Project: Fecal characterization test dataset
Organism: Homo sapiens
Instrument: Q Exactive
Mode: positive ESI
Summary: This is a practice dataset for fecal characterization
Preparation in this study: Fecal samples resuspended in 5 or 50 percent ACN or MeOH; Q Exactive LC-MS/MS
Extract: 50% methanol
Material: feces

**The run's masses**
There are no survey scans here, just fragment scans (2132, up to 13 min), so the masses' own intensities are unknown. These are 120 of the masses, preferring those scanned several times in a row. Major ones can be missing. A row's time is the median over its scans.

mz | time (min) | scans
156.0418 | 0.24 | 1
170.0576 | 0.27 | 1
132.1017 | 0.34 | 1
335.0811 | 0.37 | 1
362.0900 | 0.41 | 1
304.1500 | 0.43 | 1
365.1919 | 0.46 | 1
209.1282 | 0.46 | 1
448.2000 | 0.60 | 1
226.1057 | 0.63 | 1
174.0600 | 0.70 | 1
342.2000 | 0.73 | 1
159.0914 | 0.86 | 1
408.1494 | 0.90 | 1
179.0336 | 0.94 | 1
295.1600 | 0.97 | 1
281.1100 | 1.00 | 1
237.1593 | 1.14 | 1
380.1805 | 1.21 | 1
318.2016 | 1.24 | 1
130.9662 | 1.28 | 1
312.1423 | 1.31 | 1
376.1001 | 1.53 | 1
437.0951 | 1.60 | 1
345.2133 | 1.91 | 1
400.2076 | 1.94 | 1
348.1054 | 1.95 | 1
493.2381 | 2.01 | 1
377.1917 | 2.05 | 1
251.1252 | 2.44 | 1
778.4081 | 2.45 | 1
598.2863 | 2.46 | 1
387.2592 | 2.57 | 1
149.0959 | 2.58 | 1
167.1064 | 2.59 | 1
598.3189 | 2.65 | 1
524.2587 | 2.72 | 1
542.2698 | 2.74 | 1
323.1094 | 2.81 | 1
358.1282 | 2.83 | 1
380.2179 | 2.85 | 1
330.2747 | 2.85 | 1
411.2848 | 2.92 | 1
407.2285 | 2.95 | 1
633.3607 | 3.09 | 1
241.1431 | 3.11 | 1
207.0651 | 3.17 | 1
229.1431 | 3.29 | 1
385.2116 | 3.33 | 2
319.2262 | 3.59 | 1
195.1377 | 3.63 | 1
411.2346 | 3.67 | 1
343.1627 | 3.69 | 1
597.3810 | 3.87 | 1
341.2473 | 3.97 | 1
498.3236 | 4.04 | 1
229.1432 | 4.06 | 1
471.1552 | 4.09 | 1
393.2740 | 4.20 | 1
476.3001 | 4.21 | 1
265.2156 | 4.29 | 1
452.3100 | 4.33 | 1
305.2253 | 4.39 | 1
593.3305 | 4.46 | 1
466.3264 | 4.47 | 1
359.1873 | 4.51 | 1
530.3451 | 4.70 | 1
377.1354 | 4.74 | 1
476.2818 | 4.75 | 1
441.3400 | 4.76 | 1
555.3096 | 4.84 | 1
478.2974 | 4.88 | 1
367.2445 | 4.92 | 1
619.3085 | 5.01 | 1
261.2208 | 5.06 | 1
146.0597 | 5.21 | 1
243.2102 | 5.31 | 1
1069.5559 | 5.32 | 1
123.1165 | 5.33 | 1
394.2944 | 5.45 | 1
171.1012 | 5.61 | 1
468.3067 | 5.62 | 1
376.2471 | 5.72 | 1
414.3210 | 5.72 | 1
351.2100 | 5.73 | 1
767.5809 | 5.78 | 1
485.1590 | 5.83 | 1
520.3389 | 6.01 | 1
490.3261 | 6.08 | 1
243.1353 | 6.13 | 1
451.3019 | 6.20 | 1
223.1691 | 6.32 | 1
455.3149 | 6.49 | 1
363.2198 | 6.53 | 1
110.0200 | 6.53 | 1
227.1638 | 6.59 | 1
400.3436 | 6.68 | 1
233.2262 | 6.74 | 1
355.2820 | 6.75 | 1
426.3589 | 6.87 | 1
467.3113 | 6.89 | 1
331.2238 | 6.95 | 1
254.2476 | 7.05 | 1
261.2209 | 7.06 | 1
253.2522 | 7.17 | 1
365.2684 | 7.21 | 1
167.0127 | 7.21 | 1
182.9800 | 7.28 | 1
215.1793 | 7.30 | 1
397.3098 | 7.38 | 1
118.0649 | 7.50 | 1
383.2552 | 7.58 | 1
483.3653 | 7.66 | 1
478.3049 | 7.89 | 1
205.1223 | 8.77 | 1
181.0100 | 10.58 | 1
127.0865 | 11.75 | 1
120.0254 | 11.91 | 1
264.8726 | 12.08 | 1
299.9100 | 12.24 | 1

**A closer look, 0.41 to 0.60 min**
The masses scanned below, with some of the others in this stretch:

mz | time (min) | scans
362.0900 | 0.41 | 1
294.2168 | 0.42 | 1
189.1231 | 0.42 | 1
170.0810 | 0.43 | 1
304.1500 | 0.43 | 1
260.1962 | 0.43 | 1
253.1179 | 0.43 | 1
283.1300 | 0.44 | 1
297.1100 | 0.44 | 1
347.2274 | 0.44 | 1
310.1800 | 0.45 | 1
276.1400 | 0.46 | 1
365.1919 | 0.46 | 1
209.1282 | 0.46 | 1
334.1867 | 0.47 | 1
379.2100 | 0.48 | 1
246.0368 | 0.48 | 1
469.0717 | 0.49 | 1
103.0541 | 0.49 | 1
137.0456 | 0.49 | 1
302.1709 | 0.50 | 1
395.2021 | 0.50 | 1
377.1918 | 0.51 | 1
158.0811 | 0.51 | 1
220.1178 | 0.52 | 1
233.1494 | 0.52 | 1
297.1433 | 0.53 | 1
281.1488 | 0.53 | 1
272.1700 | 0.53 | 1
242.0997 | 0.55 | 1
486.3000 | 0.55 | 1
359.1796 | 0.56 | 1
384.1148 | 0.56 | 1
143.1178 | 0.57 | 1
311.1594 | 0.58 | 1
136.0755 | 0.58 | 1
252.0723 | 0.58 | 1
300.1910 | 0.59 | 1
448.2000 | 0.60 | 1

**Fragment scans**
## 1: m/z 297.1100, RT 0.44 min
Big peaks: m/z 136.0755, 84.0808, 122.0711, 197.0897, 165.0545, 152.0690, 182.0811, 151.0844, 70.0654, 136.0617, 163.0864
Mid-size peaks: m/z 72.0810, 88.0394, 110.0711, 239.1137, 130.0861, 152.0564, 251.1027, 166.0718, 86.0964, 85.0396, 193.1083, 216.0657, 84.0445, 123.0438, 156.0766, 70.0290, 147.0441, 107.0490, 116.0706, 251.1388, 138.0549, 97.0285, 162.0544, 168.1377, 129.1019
Fragments with one fitting formula: 156.0766 C6H10N3O2+, 138.0549 C7H8NO2+, 136.0755 C8H10NO+, 136.0617 C5H6N5+, 130.0861 C6H12NO2+, 129.1019 C6H13N2O+, 123.0438 C7H7O2+, 122.0711 C6H8N3+, 116.0706 C5H10NO2+, 110.0711 C5H8N3+, 107.0490 C7H7O+, 97.0285 C5H5O2+, 88.0394 C3H6NO2+, 86.0964 C5H12N+, 85.0396 C3H5N2O+, 84.0808 C5H10N+, 84.0445 C4H6NO+, 72.0810 C4H10N+, 70.0654 C4H8N+, 70.0290 C3H4NO+. Often a marker: 136.0755 (tyrosine immonium), 136.0617 (protonated adenine), 110.0711 (histidine immonium); isomers are possible. Formula: undetermined. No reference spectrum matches.

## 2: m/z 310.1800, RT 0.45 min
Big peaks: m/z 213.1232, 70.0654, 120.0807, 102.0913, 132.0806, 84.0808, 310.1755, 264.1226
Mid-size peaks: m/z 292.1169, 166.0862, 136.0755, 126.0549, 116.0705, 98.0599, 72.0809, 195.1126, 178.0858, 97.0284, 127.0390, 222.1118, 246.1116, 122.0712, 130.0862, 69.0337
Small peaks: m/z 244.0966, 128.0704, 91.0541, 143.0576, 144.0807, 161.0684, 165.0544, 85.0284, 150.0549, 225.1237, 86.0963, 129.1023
Fragments with one fitting formula: 144.0807 C10H10N+, 136.0755 C8H10NO+, 132.0806 C9H10N+, 130.0862 C6H12NO2+, 129.1023 C6H13N2O+, 128.0704 C6H10NO2+, 126.0549 C6H8NO2+, 122.0712 C6H8N3+, 120.0807 C8H10N+, 116.0705 C5H10NO2+, 102.0913 C5H12NO+, 98.0599 C5H8NO+, 97.0284 C5H5O2+, 91.0541 C7H7+, 86.0963 C5H12N+, 85.0284 C4H5O2+, 84.0808 C5H10N+, 72.0809 C4H10N+, 70.0654 C4H8N+, 69.0337 C4H5O+. Often a marker: 136.0755 (tyrosine immonium), 120.0807 (phenylalanine immonium), 84.0808 (lysine or pipecolate immonium); isomers are possible. Formula: undetermined. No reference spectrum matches.

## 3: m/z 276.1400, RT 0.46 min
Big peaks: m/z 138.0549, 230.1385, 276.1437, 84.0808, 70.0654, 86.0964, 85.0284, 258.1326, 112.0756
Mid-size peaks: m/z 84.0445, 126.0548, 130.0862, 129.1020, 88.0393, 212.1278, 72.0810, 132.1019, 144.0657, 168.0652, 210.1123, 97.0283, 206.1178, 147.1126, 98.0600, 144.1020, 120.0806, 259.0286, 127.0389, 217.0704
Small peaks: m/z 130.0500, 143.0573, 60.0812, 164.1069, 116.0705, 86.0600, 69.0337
Fragments with one fitting formula: 164.1069 C10H14NO+, 132.1019 C6H14NO2+, 120.0806 C8H10N+, 112.0756 C6H10NO+, 98.0600 C5H8NO+, 86.0964 C5H12N+, 86.0600 C4H8NO+, 84.0808 C5H10N+, 84.0445 C4H6NO+, 72.0810 C4H10N+, 70.0654 C4H8N+, 69.0337 C4H5O+, 60.0812 C3H10N+. Often a marker: 86.0964 (leucine or isoleucine immonium), 84.0808 (lysine or pipecolate immonium), 84.0445 (glutamate or glutamine fragment); isomers are possible. Formula: undetermined. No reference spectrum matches.

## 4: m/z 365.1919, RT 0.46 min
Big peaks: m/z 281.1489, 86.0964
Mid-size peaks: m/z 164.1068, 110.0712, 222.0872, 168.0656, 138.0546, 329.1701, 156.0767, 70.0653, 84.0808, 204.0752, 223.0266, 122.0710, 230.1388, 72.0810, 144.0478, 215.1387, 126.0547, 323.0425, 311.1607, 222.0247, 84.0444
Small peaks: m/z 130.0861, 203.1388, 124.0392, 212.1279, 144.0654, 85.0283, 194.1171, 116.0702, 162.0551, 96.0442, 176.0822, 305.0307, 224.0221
Best ion formula, uncertain: C15H29N2O8+. The call may need more than this one scan.
Peaks:
70.0653 C4H8N+
72.0810 C4H10N+
84.0444 C4H6NO+
84.0808 C5H10N+
85.0283 C4H5O2+
86.0964 C5H12N+
96.0442 C5H6NO+
116.0702 C5H10NO2+
124.0392 C6H6NO2+
126.0547 C6H8NO2+
130.0861 C6H12NO2+
138.0546 C7H8NO2+
144.0654 C6H10NO3+
162.0551 C9H8NO2+
164.1068 C10H14NO+
168.0656 C8H10NO3+
194.1171 C11H16NO2+
203.1388 C9H19N2O3+ (loss of C6H10O5)
212.1279 C11H18NO3+ (loss of C4H11NO5)
215.1387 C10H19N2O3+ (loss of C5H10O5)
222.0247 C6H8NO8+ (loss of C9H21N)
230.1388 C11H20NO4+ (loss of C4H9NO4)
281.1489 C14H21N2O4+
311.1607 C15H23N2O5+ (loss of 3 H2O)
329.1701 C15H25N2O6+ (loss of 2 H2O)

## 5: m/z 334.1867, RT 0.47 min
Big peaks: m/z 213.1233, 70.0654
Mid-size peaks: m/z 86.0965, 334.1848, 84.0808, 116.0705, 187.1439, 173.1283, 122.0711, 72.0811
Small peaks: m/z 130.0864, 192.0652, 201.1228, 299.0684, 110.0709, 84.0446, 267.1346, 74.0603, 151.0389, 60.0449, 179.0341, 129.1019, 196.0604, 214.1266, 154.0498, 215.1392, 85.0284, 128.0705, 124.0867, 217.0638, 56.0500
Best ion formula, uncertain: C15H28NO7+. A better scan would help confirm this.

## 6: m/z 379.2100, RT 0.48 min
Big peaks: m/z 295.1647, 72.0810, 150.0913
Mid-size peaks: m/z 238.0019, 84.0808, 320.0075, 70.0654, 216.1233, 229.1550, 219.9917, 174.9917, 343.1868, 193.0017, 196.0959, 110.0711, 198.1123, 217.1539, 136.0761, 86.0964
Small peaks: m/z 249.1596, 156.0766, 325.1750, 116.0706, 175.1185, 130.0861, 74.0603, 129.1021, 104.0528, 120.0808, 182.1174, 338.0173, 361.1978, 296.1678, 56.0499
Fragments with one fitting formula: 156.0766 C6H10N3O2+, 150.0913 C9H12NO+, 136.0761 C8H10NO+, 130.0861 C6H12NO2+, 129.1021 C6H13N2O+, 120.0808 C8H10N+, 116.0706 C5H10NO2+, 110.0711 C5H8N3+, 86.0964 C5H12N+, 84.0808 C5H10N+, 74.0603 C3H8NO+, 72.0810 C4H10N+, 70.0654 C4H8N+, 56.0499 C3H6N+. Often a marker: 84.0808 (lysine or pipecolate immonium), 70.0654 (proline immonium); isomers are possible. Formula: undetermined. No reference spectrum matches.

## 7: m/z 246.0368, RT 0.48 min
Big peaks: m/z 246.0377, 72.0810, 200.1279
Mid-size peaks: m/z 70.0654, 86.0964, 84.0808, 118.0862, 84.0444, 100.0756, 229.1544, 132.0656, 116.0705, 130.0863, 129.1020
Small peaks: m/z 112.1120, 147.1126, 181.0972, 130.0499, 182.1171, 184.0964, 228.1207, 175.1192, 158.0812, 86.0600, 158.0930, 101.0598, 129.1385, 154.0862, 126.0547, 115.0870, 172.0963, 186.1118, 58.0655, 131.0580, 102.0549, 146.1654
Composition C10H9NNaO5+; not identified further. This ion alone may not settle the call. Much of the strong signal is not assigned to this ion.

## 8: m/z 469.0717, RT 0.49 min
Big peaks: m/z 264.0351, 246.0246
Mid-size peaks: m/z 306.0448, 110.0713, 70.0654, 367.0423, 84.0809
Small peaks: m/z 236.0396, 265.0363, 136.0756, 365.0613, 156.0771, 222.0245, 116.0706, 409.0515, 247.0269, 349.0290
Fragments with one fitting formula: 136.0756 C8H10NO+, 116.0706 C5H10NO2+, 110.0713 C5H8N3+, 84.0809 C5H10N+, 70.0654 C4H8N+. Often a marker: 110.0713 (histidine immonium); isomers are possible. Formula: undetermined. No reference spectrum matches.

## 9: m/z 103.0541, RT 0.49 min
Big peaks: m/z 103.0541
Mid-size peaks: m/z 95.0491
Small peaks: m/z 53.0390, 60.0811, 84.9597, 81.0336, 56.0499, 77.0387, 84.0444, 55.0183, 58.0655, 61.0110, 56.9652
Composition C8H7+; not identified further. A better scan would help confirm this.

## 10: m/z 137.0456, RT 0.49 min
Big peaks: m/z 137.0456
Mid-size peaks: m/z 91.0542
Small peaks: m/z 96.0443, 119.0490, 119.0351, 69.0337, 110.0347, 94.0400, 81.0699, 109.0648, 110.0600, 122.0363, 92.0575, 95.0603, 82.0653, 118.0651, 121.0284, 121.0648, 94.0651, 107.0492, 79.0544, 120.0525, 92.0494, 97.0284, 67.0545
Ion C5H5N4O+, likely [M+H]+ of C5H4N4O; structure open.

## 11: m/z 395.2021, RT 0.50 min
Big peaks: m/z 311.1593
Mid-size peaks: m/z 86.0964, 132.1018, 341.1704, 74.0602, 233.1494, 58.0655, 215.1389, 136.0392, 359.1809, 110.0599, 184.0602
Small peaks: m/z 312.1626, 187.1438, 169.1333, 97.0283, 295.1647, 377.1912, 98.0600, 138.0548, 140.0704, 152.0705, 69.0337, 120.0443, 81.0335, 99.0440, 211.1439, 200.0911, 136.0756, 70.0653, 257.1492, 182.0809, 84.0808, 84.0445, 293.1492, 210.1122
Ion C16H31N2O9+, likely [M+H]+ of C16H30N2O9; structure open.
Peaks:
58.0655 C3H8N+
69.0337 C4H5O+
70.0653 C4H8N+
74.0602 C3H8NO+
81.0335 C5H5O+
84.0445 C4H6NO+
84.0808 C5H10N+
86.0964 C5H12N+
97.0283 C5H5O2+
98.0600 C5H8NO+
99.0440 C5H7O2+
110.0599 C6H8NO+
120.0443 C7H6NO+
132.1018 C6H14NO2+
136.0392 C7H6NO2+
136.0756 C8H10NO+
138.0548 C7H8NO2+
140.0704 C7H10NO2+
152.0705 C8H10NO2+
169.1333 C9H17N2O+
182.0809 C9H12NO3+
184.0602 C8H10NO4+
187.1438 C9H19N2O2+
200.0911 C9H14NO4+ (loss of C7H17NO5)
210.1122 C11H16NO3+
211.1439 C11H19N2O2+ (loss of C5H12O7)
215.1389 C10H19N2O3+ (loss of C6H12O6)
233.1494 C10H21N2O4+ (loss of C6H10O5)
257.1492 C12H21N2O4+ (loss of C4H10O5)
293.1492 C15H21N2O4+
295.1647 C15H23N2O4+
311.1593 C15H23N2O5+
341.1704 C16H25N2O6+ (loss of 3 H2O)
359.1809 C16H27N2O7+ (loss of 2 H2O)
377.1912 C16H29N2O8+ (loss of H2O)

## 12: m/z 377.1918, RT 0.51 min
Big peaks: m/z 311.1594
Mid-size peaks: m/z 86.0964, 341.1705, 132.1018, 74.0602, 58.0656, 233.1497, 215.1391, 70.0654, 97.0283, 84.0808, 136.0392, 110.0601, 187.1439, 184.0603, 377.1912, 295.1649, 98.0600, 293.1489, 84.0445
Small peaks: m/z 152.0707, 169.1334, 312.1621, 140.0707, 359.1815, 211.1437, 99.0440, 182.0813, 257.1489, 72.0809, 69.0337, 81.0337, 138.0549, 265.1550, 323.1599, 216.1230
Elutes with scan 11, and the two masses fit one molecule, C16H30N2O9, as [M+H]+ there and [M+H-H2O]+ here. That would make the ion C16H29N2O8+.
Peaks:
58.0656 C3H8N+
69.0337 C4H5O+
70.0654 C4H8N+
72.0809 C4H10N+
74.0602 C3H8NO+
81.0337 C5H5O+
84.0445 C4H6NO+
84.0808 C5H10N+
86.0964 C5H12N+
97.0283 C5H5O2+
98.0600 C5H8NO+
99.0440 C5H7O2+
110.0601 C6H8NO+
132.1018 C6H14NO2+
136.0392 C7H6NO2+
138.0549 C7H8NO2+
140.0707 C7H10NO2+
152.0707 C8H10NO2+
169.1334 C9H17N2O+
182.0813 C9H12NO3+ (loss of C7H17NO5)
184.0603 C8H10NO4+ (loss of C8H19NO4)
187.1439 C9H19N2O2+ (loss of C7H10O6)
211.1437 C11H19N2O2+ (loss of C5H10O6)
215.1391 C10H19N2O3+ (loss of C6H10O5)
216.1230 C10H18NO4+ (loss of C6H11NO4)
233.1497 C10H21N2O4+ (loss of C6H8O4)
257.1489 C12H21N2O4+ (loss of C4H8O4)
265.1550 C14H21N2O3+
293.1489 C15H21N2O4+
295.1649 C15H23N2O4+
311.1594 C15H23N2O5+
323.1599 C16H23N2O5+ (loss of 3 H2O)
341.1705 C16H25N2O6+ (loss of 2 H2O)
359.1815 C16H27N2O7+ (loss of H2O)
377.1912 precursor

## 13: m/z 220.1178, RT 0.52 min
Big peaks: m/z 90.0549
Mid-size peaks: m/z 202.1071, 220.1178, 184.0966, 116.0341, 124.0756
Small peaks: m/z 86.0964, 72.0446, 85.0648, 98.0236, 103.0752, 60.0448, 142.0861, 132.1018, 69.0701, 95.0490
pantothenic acid, C9H17NO5, [M+H]+, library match (level 2). SMILES CC(C)(CO)C(O)C(=O)NCCC(=O)O.
Peaks:
69.0701 C5H9+ (loss of C4H9NO5)
72.0446 C3H6NO+ (loss of C6H12O4)
85.0648 C5H9O+ (loss of C4H9NO4)
86.0964 C5H12N+ (loss of C4H6O5)
90.0549 C3H8NO2+ (loss of C6H10O3)
95.0490 C6H7O+
98.0236 C4H4NO2+
103.0752 C5H11O2+ (*C(O)C(C)(C)CO)
116.0341 C4H6NO3+ (*C(=O)NCCC(=O)O)
124.0756 C7H10NO+
142.0861 C7H12NO2+ (loss of C2H6O3)
184.0966 C9H14NO3+ (loss of 2 H2O)
202.1071 C9H16NO4+ (loss of H2O)
220.1178 precursor

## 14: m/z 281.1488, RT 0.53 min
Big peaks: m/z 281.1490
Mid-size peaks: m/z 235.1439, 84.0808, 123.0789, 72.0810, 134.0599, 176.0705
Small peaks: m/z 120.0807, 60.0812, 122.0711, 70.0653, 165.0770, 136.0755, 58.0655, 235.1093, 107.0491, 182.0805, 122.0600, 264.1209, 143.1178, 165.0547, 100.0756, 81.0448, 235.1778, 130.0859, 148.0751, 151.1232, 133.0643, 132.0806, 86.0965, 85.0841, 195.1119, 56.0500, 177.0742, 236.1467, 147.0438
Composition C14H21N2O4+; not identified further.
Peaks:
56.0500 C3H6N+
58.0655 C3H8N+
60.0812 C3H10N+
70.0653 C4H8N+
72.0810 C4H10N+
81.0448 C4H5N2+
84.0808 C5H10N+ (loss of C9H11NO4)
86.0965 C5H12N+ (loss of C9H9NO4)
100.0756 C5H10NO+ (loss of C9H11NO3)
107.0491 C7H7O+ (loss of C7H14N2O3)
120.0807 C8H10N+ (loss of C6H11NO4)
122.0600 C7H8NO+ (loss of C7H13NO3)
130.0859 C6H12NO2+ (loss of C8H9NO2)
132.0806 C9H10N+ (loss of C5H11NO4)
133.0643 C9H9O+ (loss of C5H12N2O3)
134.0599 C8H8NO+ (loss of C6H13NO3)
136.0755 C8H10NO+ (loss of C6H11NO3)
143.1178 C7H15N2O+ (loss of C7H6O3)
147.0438 C9H7O2+ (loss of C5H14N2O2)
148.0751 C9H10NO+ (loss of C5H11NO3)
151.1232 C9H15N2+ (loss of C5H6O4)
165.0547 C9H9O3+ (loss of C5H12N2O)
176.0705 C10H10NO2+ (loss of C4H11NO2)
182.0805 C9H12NO3+ (loss of C5H9NO)
195.1119 C10H15N2O2+ (loss of C4H6O2)
235.1439 C13H19N2O2+ (loss of CH2O2)
281.1490 precursor

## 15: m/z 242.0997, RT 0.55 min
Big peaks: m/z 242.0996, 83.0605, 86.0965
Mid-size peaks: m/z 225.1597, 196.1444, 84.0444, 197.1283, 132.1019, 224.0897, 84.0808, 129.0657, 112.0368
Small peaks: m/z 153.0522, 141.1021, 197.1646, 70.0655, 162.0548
Comes out with scan 13, and together they fit one molecule, C9H17NO5, as [M+H]+ there and [M+Na]+ here. So this ion is probably C9H17NNaO5+.

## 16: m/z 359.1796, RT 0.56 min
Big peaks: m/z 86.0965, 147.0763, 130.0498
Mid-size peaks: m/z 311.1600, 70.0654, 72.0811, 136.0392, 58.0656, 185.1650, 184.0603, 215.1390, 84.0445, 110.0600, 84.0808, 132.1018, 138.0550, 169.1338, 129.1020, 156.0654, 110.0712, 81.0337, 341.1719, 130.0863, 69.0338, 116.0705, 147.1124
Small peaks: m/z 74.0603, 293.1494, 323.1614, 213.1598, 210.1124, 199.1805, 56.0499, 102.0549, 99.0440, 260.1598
Appears at about the same time as scan 11, and the two masses fit one molecule, C16H30N2O9, as [M+H]+ there and [M+H-2H2O]+ here. That would make the ion C16H27N2O7+.
Peaks:
56.0499 C3H6N+
58.0656 C3H8N+
69.0338 C4H5O+
70.0654 C4H8N+
72.0811 C4H10N+
74.0603 C3H8NO+
81.0337 C5H5O+
84.0445 C4H6NO+
84.0808 C5H10N+
86.0965 C5H12N+
99.0440 C5H7O2+
102.0549 C4H8NO2+
110.0600 C6H8NO+
116.0705 C5H10NO2+
129.1020 C6H13N2O+
130.0498 C5H8NO3+
130.0863 C6H12NO2+
132.1018 C6H14NO2+
136.0392 C7H6NO2+
138.0550 C7H8NO2+
147.0763 C5H11N2O3+
147.1124 C6H15N2O2+
156.0654 C7H10NO3+
169.1338 C9H17N2O+ (loss of C7H10O6)
184.0603 C8H10NO4+ (loss of C8H17NO3)
185.1650 C10H21N2O+ (loss of C6H6O6)
199.1805 C11H23N2O+ (loss of C5H4O6)
210.1124 C11H16NO3+ (loss of C5H11NO4)
213.1598 C11H21N2O2+ (loss of C5H6O5)
215.1390 C10H19N2O3+ (loss of C6H8O4)
293.1494 C15H21N2O4+
311.1600 C15H23N2O5+ (loss of CH4O2)
341.1719 C16H25N2O6+ (loss of H2O)

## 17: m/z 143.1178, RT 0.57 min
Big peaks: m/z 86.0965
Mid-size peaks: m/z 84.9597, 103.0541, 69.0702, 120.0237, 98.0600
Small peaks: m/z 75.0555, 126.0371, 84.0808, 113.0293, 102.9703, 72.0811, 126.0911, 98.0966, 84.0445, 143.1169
Ion C7H15N2O+, likely [M+H]+ of C7H14N2O; structure open.
Peaks:
69.0702 C5H9+ (loss of C2H6N2O)
72.0811 C4H10N+ (loss of C3H5NO)
75.0555 C2H7N2O+ (loss of C5H8)
84.0445 C4H6NO+ (loss of C3H9N)
84.0808 C5H10N+ (loss of C2H5NO)
86.0965 C5H12N+ (loss of C2H3NO)
98.0600 C5H8NO+ (loss of C2H7N)
98.0966 C6H12N+ (loss of CH3NO)
126.0911 C7H12NO+ (loss of NH3)
143.1169 precursor

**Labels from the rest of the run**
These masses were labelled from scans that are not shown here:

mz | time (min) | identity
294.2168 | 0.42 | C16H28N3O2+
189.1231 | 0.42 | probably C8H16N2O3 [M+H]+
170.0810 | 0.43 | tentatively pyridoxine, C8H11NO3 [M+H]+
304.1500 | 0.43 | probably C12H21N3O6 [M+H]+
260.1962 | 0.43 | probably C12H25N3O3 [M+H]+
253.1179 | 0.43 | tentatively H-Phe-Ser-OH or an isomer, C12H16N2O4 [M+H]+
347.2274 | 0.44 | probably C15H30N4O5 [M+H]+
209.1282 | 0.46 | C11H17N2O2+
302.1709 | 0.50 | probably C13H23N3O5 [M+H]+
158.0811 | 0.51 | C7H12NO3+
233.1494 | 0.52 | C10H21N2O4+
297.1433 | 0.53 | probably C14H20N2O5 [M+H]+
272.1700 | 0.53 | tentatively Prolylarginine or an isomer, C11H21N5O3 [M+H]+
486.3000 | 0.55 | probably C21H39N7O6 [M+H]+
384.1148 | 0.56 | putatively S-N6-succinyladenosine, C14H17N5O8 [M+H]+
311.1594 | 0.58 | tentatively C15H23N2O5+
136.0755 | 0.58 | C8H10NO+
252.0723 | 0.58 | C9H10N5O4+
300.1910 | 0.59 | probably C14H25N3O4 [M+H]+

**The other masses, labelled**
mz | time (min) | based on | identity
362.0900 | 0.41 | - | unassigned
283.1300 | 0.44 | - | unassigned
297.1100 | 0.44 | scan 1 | unassigned
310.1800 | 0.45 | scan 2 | unassigned
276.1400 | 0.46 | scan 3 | unassigned
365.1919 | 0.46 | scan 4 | tentatively C15H29N2O8+
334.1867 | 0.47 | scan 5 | tentatively C15H28NO7+
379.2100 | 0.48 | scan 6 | unassigned
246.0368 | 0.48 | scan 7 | probably C10H9NNaO5+ (the spectrum may be mixed)
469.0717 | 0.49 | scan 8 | unassigned
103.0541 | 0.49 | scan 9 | probably C8H7+
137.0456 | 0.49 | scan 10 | probably C5H4N4O [M+H]+
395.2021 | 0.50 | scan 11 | probably C16H30N2O9 [M+H]+
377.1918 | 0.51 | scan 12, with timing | probably [M+H-H2O]+ of the molecule that gives 395.2021 (C16H30N2O9)
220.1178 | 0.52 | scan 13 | putatively pantothenic acid, C9H17NO5 [M+H]+
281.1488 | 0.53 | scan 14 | C14H21N2O4+
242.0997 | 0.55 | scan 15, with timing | probably [M+Na]+ of the molecule that gives 220.1178 (putatively pantothenic acid)
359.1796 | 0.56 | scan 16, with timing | probably [M+H-2H2O]+ of the molecule that gives 395.2021 (C16H30N2O9)
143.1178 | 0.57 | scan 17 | probably C7H14N2O [M+H]+
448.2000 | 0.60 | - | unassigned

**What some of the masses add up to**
- At 0.50 min, 3 masses probably come from one molecule, C16H30N2O9: 395.2021 [M+H]+, 377.1918 [M+H-H2O]+ and 359.1796 [M+H-2H2O]+.
- At 0.52 min, 2 masses probably come from one molecule, putatively pantothenic acid (C9H17NO5): 220.1178 [M+H]+ and 242.0997 [M+Na]+.